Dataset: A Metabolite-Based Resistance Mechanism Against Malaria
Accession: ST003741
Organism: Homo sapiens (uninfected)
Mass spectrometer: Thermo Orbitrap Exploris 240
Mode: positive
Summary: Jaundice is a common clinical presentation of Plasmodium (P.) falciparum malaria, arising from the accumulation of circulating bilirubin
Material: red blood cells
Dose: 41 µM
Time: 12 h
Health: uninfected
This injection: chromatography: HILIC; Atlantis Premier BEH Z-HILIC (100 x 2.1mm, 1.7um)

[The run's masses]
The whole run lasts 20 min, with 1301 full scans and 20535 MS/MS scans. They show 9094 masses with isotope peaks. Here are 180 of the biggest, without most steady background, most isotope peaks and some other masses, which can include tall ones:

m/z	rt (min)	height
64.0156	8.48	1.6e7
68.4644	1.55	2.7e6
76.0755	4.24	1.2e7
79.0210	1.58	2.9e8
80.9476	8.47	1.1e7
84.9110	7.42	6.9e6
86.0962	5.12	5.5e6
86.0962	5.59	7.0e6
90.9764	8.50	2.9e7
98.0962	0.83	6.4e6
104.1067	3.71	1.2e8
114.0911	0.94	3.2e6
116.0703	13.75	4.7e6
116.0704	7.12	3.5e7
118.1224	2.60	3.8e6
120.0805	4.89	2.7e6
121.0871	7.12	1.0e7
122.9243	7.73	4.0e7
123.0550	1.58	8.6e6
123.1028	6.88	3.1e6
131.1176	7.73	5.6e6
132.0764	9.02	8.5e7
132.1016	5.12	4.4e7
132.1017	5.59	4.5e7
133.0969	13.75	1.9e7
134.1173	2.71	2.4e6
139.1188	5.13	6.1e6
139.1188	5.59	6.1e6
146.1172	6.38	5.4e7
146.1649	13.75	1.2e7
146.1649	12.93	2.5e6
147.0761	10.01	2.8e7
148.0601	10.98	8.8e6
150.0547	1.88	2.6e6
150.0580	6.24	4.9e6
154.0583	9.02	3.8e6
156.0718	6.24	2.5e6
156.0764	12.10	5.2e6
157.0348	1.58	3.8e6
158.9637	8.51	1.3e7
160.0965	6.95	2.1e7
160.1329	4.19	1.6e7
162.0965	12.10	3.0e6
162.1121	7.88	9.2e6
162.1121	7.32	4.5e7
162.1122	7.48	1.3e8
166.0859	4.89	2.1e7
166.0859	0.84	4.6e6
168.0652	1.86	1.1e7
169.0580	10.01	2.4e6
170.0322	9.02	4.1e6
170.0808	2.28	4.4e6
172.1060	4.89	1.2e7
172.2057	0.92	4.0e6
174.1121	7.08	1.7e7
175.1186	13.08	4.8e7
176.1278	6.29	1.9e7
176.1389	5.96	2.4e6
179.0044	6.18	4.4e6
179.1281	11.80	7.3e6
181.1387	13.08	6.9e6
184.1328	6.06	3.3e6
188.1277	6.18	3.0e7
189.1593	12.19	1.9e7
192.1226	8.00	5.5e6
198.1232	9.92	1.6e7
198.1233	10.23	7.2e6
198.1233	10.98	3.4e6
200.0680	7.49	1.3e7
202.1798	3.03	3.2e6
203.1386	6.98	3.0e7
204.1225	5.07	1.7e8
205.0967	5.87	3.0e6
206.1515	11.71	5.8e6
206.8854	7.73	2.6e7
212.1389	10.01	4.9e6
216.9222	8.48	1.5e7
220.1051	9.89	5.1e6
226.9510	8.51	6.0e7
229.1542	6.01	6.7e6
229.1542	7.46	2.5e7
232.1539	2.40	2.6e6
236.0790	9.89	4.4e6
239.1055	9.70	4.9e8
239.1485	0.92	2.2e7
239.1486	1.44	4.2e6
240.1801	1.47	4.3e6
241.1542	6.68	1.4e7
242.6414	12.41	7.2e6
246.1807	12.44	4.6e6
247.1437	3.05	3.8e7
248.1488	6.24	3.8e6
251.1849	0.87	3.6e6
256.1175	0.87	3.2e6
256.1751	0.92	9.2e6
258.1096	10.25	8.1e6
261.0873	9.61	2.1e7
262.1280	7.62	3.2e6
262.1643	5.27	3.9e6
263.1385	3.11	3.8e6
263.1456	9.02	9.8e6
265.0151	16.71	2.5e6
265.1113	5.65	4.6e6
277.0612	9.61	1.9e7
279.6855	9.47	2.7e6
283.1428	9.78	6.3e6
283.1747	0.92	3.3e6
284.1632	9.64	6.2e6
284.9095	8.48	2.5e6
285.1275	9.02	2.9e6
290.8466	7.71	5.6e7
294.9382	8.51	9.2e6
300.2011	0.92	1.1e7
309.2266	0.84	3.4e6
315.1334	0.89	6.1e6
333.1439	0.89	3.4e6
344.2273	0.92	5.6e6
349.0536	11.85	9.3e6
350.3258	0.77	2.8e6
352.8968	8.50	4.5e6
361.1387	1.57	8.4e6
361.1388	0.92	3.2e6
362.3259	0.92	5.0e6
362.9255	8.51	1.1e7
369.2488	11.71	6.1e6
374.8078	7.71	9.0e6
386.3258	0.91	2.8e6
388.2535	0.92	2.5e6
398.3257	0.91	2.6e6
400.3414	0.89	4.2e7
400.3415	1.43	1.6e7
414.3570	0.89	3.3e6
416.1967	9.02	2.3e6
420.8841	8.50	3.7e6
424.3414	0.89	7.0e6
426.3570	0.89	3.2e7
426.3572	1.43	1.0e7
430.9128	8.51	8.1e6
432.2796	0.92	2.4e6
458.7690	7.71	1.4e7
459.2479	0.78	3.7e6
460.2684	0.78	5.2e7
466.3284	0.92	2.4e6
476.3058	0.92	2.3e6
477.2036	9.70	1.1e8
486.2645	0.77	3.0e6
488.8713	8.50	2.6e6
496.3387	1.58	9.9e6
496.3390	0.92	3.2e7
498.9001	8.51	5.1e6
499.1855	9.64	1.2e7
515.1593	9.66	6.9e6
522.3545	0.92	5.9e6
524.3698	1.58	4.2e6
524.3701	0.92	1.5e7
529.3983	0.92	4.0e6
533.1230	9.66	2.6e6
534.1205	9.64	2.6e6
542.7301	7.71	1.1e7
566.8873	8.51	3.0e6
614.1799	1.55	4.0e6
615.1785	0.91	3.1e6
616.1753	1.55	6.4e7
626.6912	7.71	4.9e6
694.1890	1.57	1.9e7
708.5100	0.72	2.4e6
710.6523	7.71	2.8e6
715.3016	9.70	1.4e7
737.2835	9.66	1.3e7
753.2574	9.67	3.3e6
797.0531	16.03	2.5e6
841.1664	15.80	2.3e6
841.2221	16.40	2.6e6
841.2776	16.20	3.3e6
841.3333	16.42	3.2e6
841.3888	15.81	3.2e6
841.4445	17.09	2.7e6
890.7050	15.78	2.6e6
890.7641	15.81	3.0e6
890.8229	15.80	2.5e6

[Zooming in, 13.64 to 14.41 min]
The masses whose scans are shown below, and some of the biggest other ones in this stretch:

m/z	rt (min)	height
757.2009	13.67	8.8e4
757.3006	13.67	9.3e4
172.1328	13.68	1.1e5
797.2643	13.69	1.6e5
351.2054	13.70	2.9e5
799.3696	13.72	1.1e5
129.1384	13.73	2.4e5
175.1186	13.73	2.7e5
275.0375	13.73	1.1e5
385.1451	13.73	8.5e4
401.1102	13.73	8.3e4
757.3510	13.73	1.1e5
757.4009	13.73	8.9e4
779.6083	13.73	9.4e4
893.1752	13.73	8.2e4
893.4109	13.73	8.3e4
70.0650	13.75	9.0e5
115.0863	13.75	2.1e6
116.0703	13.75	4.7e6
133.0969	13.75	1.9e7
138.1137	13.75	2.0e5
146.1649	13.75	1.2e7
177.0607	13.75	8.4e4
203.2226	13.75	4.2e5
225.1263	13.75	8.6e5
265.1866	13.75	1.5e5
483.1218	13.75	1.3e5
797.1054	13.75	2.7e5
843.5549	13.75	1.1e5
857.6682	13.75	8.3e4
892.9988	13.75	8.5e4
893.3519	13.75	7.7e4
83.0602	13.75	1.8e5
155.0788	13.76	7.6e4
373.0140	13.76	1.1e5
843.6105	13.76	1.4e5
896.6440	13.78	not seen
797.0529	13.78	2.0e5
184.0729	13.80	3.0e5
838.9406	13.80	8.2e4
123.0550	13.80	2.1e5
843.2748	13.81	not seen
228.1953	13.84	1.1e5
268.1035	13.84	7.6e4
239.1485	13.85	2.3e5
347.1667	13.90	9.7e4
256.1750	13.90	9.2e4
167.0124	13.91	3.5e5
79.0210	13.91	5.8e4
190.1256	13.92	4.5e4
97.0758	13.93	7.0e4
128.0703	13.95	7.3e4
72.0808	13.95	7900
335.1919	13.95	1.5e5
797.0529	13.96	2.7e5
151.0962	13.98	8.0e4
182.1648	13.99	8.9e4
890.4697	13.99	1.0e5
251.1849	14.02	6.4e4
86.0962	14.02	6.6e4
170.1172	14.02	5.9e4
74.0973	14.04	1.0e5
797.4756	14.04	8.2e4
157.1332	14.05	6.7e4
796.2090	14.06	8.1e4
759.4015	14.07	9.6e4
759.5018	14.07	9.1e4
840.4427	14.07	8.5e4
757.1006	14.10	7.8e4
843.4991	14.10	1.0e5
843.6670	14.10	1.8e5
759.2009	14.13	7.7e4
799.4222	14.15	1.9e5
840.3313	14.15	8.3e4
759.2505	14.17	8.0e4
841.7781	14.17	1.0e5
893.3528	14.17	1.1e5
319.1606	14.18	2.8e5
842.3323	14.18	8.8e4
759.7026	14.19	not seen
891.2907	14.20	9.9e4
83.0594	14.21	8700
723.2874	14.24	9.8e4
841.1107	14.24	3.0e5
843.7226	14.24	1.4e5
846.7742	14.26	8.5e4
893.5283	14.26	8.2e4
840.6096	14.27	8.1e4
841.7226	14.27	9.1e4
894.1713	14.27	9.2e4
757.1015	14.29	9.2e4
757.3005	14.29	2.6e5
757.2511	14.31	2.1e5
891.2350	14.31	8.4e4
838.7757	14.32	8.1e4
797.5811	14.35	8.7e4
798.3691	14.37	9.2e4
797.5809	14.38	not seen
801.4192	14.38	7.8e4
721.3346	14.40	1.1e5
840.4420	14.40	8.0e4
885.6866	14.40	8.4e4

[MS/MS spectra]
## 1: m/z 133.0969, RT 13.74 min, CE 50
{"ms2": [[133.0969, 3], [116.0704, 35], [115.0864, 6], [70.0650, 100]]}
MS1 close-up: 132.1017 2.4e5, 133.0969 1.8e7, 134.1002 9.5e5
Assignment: [M+H]+ of C5H12N2O2, probably Ornithine, NCCCC(N)C(=O)O. (p = 0.83). Class: Carboxylic acids and derivatives.
Chance of each structure for C5H12N2O2 [M+H]+: Ornithine, NCCCC(N)C(=O)O: 83% | other: 17%
Annotated peaks: 70.0650 C4H8N+ loss of CH5NO2 | 115.0864 C5H11N2O+ loss of H2O | 116.0704 C5H10NO2+ loss of NH3 | 133.0969 precursor

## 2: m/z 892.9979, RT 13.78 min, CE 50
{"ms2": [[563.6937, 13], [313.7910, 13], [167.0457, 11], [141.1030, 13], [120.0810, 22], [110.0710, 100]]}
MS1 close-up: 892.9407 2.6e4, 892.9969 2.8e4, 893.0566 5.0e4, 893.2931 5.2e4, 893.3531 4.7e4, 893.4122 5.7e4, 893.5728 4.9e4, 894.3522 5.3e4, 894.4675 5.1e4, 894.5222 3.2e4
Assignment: Fragments with one fitting formula: 120.0810 C8H10N+, 110.0710 C5H8N3+. Often a marker: 120.0810 (phenylalanine immonium), 110.0710 (histidine immonium); isomers are possible. The spectrum may be mixed.

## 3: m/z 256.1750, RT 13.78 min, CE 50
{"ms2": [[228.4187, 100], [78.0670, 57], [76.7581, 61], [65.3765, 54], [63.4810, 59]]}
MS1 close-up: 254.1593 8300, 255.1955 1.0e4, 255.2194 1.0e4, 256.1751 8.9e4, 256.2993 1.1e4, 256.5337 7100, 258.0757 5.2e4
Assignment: Ion formula probably C10H26NO6+. This ion alone may not settle the call. Some main peaks are unassigned, so the spectrum may be mixed.

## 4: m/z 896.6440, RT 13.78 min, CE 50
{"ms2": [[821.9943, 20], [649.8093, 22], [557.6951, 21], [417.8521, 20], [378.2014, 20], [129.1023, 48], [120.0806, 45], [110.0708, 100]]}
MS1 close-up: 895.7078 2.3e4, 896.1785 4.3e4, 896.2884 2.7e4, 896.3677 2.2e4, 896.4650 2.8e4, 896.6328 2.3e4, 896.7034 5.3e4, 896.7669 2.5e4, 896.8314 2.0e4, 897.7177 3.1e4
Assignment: Fragments with one fitting formula: 129.1023 C6H13N2O+, 120.0806 C8H10N+, 110.0708 C5H8N3+. Often a marker: 120.0806 (phenylalanine immonium), 110.0708 (histidine immonium); isomers are possible.

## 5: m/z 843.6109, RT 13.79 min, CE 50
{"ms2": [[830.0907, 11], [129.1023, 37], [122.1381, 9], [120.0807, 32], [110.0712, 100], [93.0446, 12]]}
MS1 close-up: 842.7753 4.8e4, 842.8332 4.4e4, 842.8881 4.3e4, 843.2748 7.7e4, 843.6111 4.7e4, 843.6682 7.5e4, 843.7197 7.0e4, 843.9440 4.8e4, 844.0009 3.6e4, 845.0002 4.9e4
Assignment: Fragments with one fitting formula: 129.1023 C6H13N2O+, 120.0807 C8H10N+, 110.0712 C5H8N3+, 93.0446 C5H5N2+. Often a marker: 120.0807 (phenylalanine immonium), 110.0712 (histidine immonium); isomers are possible. The spectrum may be mixed.

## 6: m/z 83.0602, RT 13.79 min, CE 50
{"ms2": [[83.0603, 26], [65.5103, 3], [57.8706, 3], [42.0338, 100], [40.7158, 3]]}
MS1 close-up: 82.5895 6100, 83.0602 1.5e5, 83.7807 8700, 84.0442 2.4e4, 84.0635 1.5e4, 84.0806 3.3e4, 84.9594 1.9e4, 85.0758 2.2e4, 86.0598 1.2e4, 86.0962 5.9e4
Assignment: Composition C4H7N2+; not identified further. This scan alone may not settle the call. (p = 0.97).
Annotated peaks: 42.0338 C2H4N+ loss of C2H3N | 83.0603 precursor

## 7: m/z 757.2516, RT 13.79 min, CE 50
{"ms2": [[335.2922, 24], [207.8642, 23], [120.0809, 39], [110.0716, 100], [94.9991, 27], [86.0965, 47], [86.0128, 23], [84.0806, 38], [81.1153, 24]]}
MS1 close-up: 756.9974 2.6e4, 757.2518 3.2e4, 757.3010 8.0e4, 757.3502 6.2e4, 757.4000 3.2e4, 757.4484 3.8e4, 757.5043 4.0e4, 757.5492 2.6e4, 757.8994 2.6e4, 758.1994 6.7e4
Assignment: Fragments with one fitting formula: 120.0809 C8H10N+, 110.0716 C5H8N3+, 86.0965 C5H12N+, 84.0806 C5H10N+. Often a marker: 120.0809 (phenylalanine immonium), 110.0716 (histidine immonium), 86.0965 (leucine or isoleucine immonium); isomers are possible. The spectrum may be mixed.

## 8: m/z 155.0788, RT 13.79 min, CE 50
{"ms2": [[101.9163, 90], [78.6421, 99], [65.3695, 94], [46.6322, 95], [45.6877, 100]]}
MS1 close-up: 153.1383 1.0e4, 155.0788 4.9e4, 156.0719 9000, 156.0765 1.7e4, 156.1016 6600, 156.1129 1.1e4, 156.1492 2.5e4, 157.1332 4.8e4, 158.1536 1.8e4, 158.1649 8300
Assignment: Comes out with scan 1, and together they fit one molecule, C5H12N2O2, as [M+H]+ there and [M+Na]+ here. The ion is then C5H12N2NaO2+.

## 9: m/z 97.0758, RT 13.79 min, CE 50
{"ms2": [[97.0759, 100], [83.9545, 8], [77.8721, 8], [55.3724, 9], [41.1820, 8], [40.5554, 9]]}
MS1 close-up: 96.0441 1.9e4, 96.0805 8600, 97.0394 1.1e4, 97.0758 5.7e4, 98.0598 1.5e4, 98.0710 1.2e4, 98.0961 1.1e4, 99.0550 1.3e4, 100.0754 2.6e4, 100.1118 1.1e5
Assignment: Composition C5H9N2+; not identified further. This scan alone may not settle the call.

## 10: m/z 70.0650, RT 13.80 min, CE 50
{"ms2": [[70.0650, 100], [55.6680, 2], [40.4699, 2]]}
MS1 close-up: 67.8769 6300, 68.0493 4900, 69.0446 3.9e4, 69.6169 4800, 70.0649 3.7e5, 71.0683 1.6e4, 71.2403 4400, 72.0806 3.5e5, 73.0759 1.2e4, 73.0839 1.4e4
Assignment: Appears at about the same time as scan 1, whose fragments include this mass, so it may be a piece broken off in the ion source. Going by this scan only: Composition C4H8N+; not identified further. Possibly formed in the source.

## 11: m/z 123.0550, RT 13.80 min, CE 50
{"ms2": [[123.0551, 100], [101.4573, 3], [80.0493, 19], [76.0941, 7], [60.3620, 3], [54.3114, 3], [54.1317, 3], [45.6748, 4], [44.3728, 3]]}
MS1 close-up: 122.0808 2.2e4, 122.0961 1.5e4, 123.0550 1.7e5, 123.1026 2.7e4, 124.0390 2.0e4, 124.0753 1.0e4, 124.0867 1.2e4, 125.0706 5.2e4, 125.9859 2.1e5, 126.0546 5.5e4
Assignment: Composition C6H7N2O+; not identified further. This scan alone may not settle the call.

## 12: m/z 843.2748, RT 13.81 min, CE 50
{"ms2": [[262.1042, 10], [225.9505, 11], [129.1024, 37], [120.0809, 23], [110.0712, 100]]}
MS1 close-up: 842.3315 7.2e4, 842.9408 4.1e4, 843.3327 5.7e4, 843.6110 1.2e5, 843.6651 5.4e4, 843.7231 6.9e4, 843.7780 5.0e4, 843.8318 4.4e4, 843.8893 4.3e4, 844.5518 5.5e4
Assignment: Fragments with one fitting formula: 129.1024 C6H13N2O+, 120.0809 C8H10N+, 110.0712 C5H8N3+. Often a marker: 120.0809 (phenylalanine immonium), 110.0712 (histidine immonium); isomers are possible.

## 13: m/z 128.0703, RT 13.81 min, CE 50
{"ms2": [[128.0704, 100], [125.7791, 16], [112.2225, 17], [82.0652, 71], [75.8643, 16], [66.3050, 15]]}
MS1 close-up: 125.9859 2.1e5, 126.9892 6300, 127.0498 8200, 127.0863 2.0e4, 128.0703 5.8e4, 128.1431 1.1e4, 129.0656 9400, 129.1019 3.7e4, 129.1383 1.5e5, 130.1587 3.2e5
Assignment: Ion C6H10NO2+, likely [M+H]+ of C6H9NO2; structure open. This scan alone may not settle the call. (p = 0.81).
Chance of each structure for C6H9NO2 [M+H]+: 2,3,4,5-tetrahydropyridine-2-carboxylic acid, O=C(O)C1CCCC=N1: 9% | 4-Methylene-proline, C=C1CNC(C(=O)O)C1: 5% | other: 86%
Annotated peaks: 82.0652 C5H8N+ loss of CH2O2 | 128.0704 precursor

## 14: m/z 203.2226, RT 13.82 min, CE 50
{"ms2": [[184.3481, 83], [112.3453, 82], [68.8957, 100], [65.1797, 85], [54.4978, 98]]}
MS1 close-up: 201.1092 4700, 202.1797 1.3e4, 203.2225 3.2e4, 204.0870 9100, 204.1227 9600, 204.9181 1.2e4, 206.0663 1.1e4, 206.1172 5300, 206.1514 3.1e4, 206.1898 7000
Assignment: Composition C10H27N4+; not identified further. This scan alone may not settle the call. Some main peaks are unassigned, so the spectrum may be mixed.

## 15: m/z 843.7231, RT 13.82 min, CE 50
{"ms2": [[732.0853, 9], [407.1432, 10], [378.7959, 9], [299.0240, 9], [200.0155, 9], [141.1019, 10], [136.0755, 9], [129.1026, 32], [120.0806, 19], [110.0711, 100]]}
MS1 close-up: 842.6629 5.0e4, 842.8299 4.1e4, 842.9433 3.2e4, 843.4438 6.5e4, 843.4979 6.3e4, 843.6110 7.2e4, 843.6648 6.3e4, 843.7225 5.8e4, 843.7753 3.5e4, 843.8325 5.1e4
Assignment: Ion formula probably C53H96NO6+. What was isolated is the M+1 isotope of that ion. The spectrum may be mixed.

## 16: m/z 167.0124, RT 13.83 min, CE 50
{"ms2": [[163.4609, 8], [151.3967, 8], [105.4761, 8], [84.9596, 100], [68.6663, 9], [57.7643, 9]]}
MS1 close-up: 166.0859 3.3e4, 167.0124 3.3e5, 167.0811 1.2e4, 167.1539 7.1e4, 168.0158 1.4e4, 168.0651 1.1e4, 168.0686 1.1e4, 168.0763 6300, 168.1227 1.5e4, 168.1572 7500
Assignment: Likely inorganic or metal-containing ion. This scan alone may not settle the call. (p = 0.78)

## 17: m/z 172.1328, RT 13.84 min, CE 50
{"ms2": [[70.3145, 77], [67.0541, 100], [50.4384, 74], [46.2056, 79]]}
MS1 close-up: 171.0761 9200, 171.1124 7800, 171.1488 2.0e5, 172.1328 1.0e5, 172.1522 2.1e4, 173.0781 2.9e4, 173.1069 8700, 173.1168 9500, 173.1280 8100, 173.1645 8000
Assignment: Composition C9H18NO2+; not identified further. This scan alone may not settle the call. Some main peaks are unassigned, so the spectrum may be mixed.

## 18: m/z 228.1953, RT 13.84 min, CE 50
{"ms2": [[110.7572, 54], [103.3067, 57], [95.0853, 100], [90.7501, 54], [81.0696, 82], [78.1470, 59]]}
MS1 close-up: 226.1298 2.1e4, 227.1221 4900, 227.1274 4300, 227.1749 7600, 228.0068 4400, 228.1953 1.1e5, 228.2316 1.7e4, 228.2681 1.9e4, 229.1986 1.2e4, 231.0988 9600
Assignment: Composition C13H26NO2+; not identified further.

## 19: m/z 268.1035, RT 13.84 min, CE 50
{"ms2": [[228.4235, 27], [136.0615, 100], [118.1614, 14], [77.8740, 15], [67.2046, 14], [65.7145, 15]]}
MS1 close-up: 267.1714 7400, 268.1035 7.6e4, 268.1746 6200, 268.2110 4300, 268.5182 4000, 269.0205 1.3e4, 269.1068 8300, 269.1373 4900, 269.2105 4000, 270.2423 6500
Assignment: Composition C10H14N5O4+; not identified further. (p = 0.99).
Chance of each structure for C10H13N5O4 [M+H]+: 2-(hydroxymethyl)-5-(2-imino-1H-purin-9-yl)oxolane-3,4-diol, N=c1nc2c(c[nH]1)ncn2C1OC(CO)C(O)C1O: 15% | Adenosine, Nc1ncnc2c1ncn2C1OC(CO)C(O)C1O: 5% | 2-(6-aminopurin-9-yl)oxane-3,4,5-triol, Nc1ncnc2c1ncn2C1OCC(O)C(O)C1O: 5% | other: 75%
Annotated peaks: 136.0615 C5H6N5+

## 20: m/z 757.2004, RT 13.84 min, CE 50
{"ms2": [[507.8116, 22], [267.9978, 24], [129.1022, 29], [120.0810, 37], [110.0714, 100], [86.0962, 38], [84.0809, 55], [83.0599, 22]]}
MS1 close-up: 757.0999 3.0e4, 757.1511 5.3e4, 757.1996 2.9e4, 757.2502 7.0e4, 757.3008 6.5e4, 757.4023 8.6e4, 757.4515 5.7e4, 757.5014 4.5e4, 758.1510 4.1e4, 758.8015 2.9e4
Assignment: Fragments with one fitting formula: 129.1022 C6H13N2O+, 120.0810 C8H10N+, 110.0714 C5H8N3+, 86.0962 C5H12N+, 84.0809 C5H10N+, 83.0599 C4H7N2+. Often a marker: 120.0810 (phenylalanine immonium), 110.0714 (histidine immonium), 86.0962 (leucine or isoleucine immonium); isomers are possible. The spectrum may be mixed.

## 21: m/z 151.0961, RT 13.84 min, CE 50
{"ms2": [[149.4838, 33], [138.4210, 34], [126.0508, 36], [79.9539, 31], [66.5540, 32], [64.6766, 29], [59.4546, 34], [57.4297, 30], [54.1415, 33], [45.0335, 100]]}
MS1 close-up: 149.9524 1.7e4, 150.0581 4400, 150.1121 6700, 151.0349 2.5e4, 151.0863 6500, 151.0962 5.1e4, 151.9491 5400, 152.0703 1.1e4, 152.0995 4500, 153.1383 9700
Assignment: Composition C6H15O4+; not identified further. Some main peaks are unassigned, so the spectrum may be mixed.

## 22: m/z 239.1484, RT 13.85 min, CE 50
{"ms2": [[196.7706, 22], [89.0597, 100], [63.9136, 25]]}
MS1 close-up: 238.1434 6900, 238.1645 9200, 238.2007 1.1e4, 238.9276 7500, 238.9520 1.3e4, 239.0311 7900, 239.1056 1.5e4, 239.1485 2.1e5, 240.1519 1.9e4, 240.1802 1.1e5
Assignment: [M+H]+ of C10H22O6; best candidate, uncertain: pentaethylene glycol, OCCOCCOCCOCCOCCO. (p = 0.52).
Chance of each structure for C10H22O6 [M+H]+: pentaethylene glycol, OCCOCCOCCOCCOCCO: 52% | other: 48%
Annotated peaks: 89.0597 C4H9O2+

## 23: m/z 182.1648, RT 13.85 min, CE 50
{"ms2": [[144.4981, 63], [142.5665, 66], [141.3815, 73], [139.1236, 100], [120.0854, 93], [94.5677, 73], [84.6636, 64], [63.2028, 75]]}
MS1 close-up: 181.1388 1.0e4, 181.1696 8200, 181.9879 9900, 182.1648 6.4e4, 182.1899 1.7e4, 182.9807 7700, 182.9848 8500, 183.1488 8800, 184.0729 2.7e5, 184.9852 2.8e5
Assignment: Ion formula probably C10H20N3+. This scan alone may not settle the call. Some main peaks are unassigned, so the spectrum may be mixed.

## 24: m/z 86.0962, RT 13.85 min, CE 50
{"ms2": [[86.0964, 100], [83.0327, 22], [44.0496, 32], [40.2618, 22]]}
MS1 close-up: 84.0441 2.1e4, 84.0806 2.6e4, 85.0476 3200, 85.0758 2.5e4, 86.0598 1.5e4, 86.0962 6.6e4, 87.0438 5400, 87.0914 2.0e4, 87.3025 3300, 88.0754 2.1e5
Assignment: Composition C5H12N+; not identified further. This scan alone may not settle the call.

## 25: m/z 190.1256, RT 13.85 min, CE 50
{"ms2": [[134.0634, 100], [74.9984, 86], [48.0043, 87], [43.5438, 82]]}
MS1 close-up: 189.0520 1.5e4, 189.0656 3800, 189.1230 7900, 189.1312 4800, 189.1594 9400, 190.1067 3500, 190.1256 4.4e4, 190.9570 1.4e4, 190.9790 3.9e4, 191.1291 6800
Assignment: Ion C9H20NOS+, likely [M+H]+ of C9H19NOS; structure open.

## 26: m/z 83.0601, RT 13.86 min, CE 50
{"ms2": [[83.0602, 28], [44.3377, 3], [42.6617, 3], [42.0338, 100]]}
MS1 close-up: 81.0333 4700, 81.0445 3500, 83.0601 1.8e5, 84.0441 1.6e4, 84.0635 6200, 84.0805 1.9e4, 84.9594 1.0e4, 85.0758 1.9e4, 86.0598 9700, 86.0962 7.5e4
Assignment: Composition C4H7N2+; not identified further. This scan alone may not settle the call. (p = 0.97).
Annotated peaks: 42.0338 C2H4N+ loss of C2H3N | 83.0602 precursor

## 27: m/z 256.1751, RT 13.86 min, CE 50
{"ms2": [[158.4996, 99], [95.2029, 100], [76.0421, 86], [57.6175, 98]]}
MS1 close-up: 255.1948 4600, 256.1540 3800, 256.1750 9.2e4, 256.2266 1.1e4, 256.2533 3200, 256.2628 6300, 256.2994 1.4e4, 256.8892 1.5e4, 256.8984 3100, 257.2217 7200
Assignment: Ion formula probably C10H26NO6+. This ion alone may not settle the call. Some main peaks are unassigned, so the spectrum may be mixed.

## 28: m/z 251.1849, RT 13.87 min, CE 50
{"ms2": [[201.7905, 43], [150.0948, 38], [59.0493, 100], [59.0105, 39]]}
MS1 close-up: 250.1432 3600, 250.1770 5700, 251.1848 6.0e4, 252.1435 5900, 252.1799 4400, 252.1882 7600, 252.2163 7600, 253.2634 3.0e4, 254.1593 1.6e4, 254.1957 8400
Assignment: Composition C12H27O5+; not identified further. Some main peaks are unassigned, so the spectrum may be mixed.

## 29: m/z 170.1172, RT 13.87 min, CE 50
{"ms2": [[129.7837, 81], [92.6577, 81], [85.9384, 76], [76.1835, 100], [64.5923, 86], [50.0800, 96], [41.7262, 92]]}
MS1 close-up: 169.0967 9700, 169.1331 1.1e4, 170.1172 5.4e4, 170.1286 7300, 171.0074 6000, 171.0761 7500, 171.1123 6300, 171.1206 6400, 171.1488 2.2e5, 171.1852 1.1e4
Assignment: Composition C9H16NO2+; not identified further. This scan alone may not settle the call. Some main peaks are unassigned, so the spectrum may be mixed.

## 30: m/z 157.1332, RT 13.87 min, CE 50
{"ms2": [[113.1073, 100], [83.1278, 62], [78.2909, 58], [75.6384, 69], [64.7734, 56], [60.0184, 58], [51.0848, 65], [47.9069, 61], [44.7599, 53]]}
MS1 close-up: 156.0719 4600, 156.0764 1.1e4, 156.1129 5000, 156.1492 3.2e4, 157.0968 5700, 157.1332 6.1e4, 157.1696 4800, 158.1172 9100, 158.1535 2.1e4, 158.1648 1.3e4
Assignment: Ion C8H17N2O+, likely [M+H]+ of C8H16N2O; structure open. Some main peaks are unassigned, so the spectrum may be mixed.

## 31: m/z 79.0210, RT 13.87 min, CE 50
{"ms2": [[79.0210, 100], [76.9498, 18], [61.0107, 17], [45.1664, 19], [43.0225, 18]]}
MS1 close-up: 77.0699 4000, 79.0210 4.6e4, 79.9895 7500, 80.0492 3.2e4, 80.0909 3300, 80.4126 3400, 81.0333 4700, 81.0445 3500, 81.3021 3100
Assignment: Ion C2H7OS+, likely [M+H]+ of C2H6OS; structure open.

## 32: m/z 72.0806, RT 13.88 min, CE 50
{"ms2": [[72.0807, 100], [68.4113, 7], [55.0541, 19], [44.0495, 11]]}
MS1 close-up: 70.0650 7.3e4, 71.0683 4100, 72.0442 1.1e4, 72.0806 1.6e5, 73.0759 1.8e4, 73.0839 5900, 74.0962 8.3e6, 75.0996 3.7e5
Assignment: Ion C4H10N+, likely [M+H]+ of C4H9N; structure open. (p = 0.88).
Chance of each structure for C4H9N [M+H]+: Pyrrolidine, C1CCNC1: 18% | butan-1-imine, CCCC=N: 3% | other: 79%
Annotated peaks: 44.0495 C2H6N+ loss of C2H4 | 55.0541 C4H7+ loss of NH3 | 72.0807 precursor

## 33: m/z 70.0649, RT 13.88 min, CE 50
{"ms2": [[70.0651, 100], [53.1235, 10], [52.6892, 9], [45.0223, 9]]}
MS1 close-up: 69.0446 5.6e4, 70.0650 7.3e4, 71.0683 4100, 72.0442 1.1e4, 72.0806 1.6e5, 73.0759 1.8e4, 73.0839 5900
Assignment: Comes out with scan 1, which has this ion among its fragments, so it may be a piece formed before the scan. From this scan alone: Composition C4H8N+; not identified further. This scan alone may not settle the call.

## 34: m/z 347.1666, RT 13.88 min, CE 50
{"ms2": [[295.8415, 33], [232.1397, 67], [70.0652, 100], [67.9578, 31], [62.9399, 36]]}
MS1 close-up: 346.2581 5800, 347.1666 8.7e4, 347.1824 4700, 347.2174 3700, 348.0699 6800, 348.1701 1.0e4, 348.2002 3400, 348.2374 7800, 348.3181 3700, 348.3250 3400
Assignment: Ion formula probably C12H23N6O6+. (p = 0.51).
Chance of each structure for C12H22N6O6 [M+H]+: Arg-Asp-Gly, NC(N)=NCCCC(N)C(=O)NC(CC(=O)O)C(=O)NCC(=O)O: 15% | other: 85%
Annotated peaks: 70.0652 C4H8N+ | 232.1397 C8H18N5O3+

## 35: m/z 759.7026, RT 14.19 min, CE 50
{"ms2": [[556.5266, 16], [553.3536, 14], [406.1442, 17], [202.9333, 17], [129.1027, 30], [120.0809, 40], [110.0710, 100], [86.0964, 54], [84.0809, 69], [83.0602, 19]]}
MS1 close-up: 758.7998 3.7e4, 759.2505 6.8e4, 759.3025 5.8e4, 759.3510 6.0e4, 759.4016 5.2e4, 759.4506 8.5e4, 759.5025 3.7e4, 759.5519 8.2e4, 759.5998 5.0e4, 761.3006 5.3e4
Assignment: Fragments with one fitting formula: 120.0809 C8H10N+, 110.0710 C5H8N3+, 86.0964 C5H12N+, 84.0809 C5H10N+, 83.0602 C4H7N2+. Often a marker: 120.0809 (phenylalanine immonium), 110.0710 (histidine immonium), 86.0964 (leucine or isoleucine immonium); isomers are possible.

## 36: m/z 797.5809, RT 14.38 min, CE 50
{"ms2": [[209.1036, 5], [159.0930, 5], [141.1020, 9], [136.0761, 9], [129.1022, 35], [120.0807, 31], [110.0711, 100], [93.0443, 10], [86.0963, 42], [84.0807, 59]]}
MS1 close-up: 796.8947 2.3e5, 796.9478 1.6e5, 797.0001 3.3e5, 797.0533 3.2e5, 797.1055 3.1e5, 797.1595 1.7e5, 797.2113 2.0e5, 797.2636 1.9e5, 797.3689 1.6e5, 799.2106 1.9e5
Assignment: Fragments with one fitting formula: 141.1020 C7H13N2O+, 129.1022 C6H13N2O+, 120.0807 C8H10N+, 110.0711 C5H8N3+, 93.0443 C5H5N2+, 86.0963 C5H12N+, 84.0807 C5H10N+. Often a marker: 120.0807 (phenylalanine immonium), 110.0711 (histidine immonium), 86.0963 (leucine or isoleucine immonium); isomers are possible.

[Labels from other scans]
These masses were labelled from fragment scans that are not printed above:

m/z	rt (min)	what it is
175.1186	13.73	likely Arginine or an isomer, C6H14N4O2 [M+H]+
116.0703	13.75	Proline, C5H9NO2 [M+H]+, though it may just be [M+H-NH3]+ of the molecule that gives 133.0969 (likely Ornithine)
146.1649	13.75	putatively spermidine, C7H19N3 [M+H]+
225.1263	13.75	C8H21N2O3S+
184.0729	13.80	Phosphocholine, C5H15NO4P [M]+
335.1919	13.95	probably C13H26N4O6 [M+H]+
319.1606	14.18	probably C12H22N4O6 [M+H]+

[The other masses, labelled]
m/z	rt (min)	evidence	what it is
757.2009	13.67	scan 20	unknown
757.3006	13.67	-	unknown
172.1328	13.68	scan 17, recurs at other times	probably C9H18NO2+ (the spectrum may be mixed) (perhaps background, or a peak's tail)
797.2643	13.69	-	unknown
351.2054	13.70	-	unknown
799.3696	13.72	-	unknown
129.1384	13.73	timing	probably [M+H-NH3]+ of the molecule that gives 146.1649 (putatively spermidine)
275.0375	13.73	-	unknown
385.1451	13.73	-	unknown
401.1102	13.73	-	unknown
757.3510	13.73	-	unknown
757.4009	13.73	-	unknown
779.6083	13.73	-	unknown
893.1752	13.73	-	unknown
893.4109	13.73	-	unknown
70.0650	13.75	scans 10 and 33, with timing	C4H8N+, probably an in-source fragment of the molecule that gives 133.0969 (likely Ornithine)
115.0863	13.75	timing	probably [M+H-H2O]+ of the molecule that gives 133.0969 (likely Ornithine)
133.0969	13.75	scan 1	likely Ornithine, C5H12N2O2 [M+H]+
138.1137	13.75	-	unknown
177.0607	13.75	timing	probably [M+2Na-H]+ of the molecule that gives 133.0969 (likely Ornithine)
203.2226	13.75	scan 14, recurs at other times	probably C10H27N4+ (the spectrum may be mixed) (perhaps background, or a peak's tail)
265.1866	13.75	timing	probably [2M+H]+ of the molecule that gives 133.0969 (likely Ornithine)
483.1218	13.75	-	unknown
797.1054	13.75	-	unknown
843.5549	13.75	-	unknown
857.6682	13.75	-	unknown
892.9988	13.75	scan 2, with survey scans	probably an isotope peak of 890.9996
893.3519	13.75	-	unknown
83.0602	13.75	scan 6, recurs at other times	probably C4H7N2+ (perhaps background, or a peak's tail)
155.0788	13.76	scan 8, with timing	probably [M+Na]+ of the molecule that gives 133.0969 (likely Ornithine)
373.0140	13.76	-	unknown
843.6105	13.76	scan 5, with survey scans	probably an isotope peak of 841.6116
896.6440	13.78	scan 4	unknown
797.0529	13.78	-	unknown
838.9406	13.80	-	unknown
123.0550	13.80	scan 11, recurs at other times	probably C6H7N2O+ (perhaps background, or a peak's tail)
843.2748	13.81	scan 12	unknown
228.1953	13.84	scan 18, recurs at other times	probably C13H26NO2+ (perhaps background, or a peak's tail)
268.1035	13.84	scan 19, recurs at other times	C10H14N5O4+ (perhaps background, or a peak's tail)
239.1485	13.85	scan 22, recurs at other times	tentatively pentaethylene glycol, C10H22O6 [M+H]+, usually a lab contaminant (perhaps background, or a peak's tail)
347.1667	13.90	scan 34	tentatively C12H23N6O6+
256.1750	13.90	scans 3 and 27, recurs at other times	tentatively C10H26NO6+ (the spectrum may be mixed) (perhaps background, or a peak's tail)
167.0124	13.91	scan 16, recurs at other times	probably an inorganic or metal-containing ion (perhaps background, or a peak's tail)
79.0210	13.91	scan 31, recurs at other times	probably C2H6OS [M+H]+ (perhaps background, or a peak's tail)
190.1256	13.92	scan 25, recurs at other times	probably C9H19NOS [M+H]+ (perhaps background, or a peak's tail)
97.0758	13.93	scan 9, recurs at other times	probably C5H9N2+ (perhaps background, or a peak's tail)
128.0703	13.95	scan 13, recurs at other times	probably C6H9NO2 [M+H]+ (perhaps background, or a peak's tail)
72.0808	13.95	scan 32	probably C4H9N [M+H]+
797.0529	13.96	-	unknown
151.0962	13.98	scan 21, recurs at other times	probably C6H15O4+ (the spectrum may be mixed) (perhaps background, or a peak's tail)
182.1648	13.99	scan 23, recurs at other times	tentatively C10H20N3+ (the spectrum may be mixed) (perhaps background, or a peak's tail)
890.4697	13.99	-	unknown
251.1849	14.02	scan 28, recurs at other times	probably C12H27O5+ (the spectrum may be mixed) (perhaps background, or a peak's tail)
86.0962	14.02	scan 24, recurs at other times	probably C5H12N+ (perhaps background, or a peak's tail)
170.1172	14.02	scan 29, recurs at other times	probably C9H16NO2+ (the spectrum may be mixed) (perhaps background, or a peak's tail)
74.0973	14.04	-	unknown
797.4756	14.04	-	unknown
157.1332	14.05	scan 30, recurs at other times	probably C8H16N2O [M+H]+ (the spectrum may be mixed) (perhaps background, or a peak's tail)
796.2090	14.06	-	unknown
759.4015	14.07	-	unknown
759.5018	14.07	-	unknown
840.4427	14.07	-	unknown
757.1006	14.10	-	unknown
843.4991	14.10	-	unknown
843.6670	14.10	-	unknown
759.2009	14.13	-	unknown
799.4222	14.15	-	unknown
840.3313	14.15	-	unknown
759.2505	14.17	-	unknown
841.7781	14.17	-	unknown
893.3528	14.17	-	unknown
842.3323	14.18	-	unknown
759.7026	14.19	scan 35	unknown
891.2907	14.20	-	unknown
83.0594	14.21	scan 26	probably C4H7N2+
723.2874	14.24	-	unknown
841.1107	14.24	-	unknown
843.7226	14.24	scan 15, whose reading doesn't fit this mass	unknown
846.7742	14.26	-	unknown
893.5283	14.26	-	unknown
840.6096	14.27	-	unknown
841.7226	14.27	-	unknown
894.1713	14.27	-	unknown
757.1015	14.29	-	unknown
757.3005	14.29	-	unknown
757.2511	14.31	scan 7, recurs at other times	unknown (perhaps background, or a peak's tail)
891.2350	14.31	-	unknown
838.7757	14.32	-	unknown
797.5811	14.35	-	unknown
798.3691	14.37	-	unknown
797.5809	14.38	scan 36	unknown
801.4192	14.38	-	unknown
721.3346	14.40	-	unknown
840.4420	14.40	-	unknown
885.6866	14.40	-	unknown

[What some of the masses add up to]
- At 13.75 min, 6 masses probably come from one molecule, likely Ornithine (C5H12N2O2): 133.0969 [M+H]+, 155.0788 [M+Na]+, 115.0863 [M+H-H2O]+, 177.0607 [M+2Na-H]+, 265.1866 [2M+H]+ and 70.0650 fragment.
- At 13.75 min, 2 masses probably come from one molecule, putatively spermidine (C7H19N3): 146.1649 [M+H]+ and 129.1384 [M+H-NH3]+.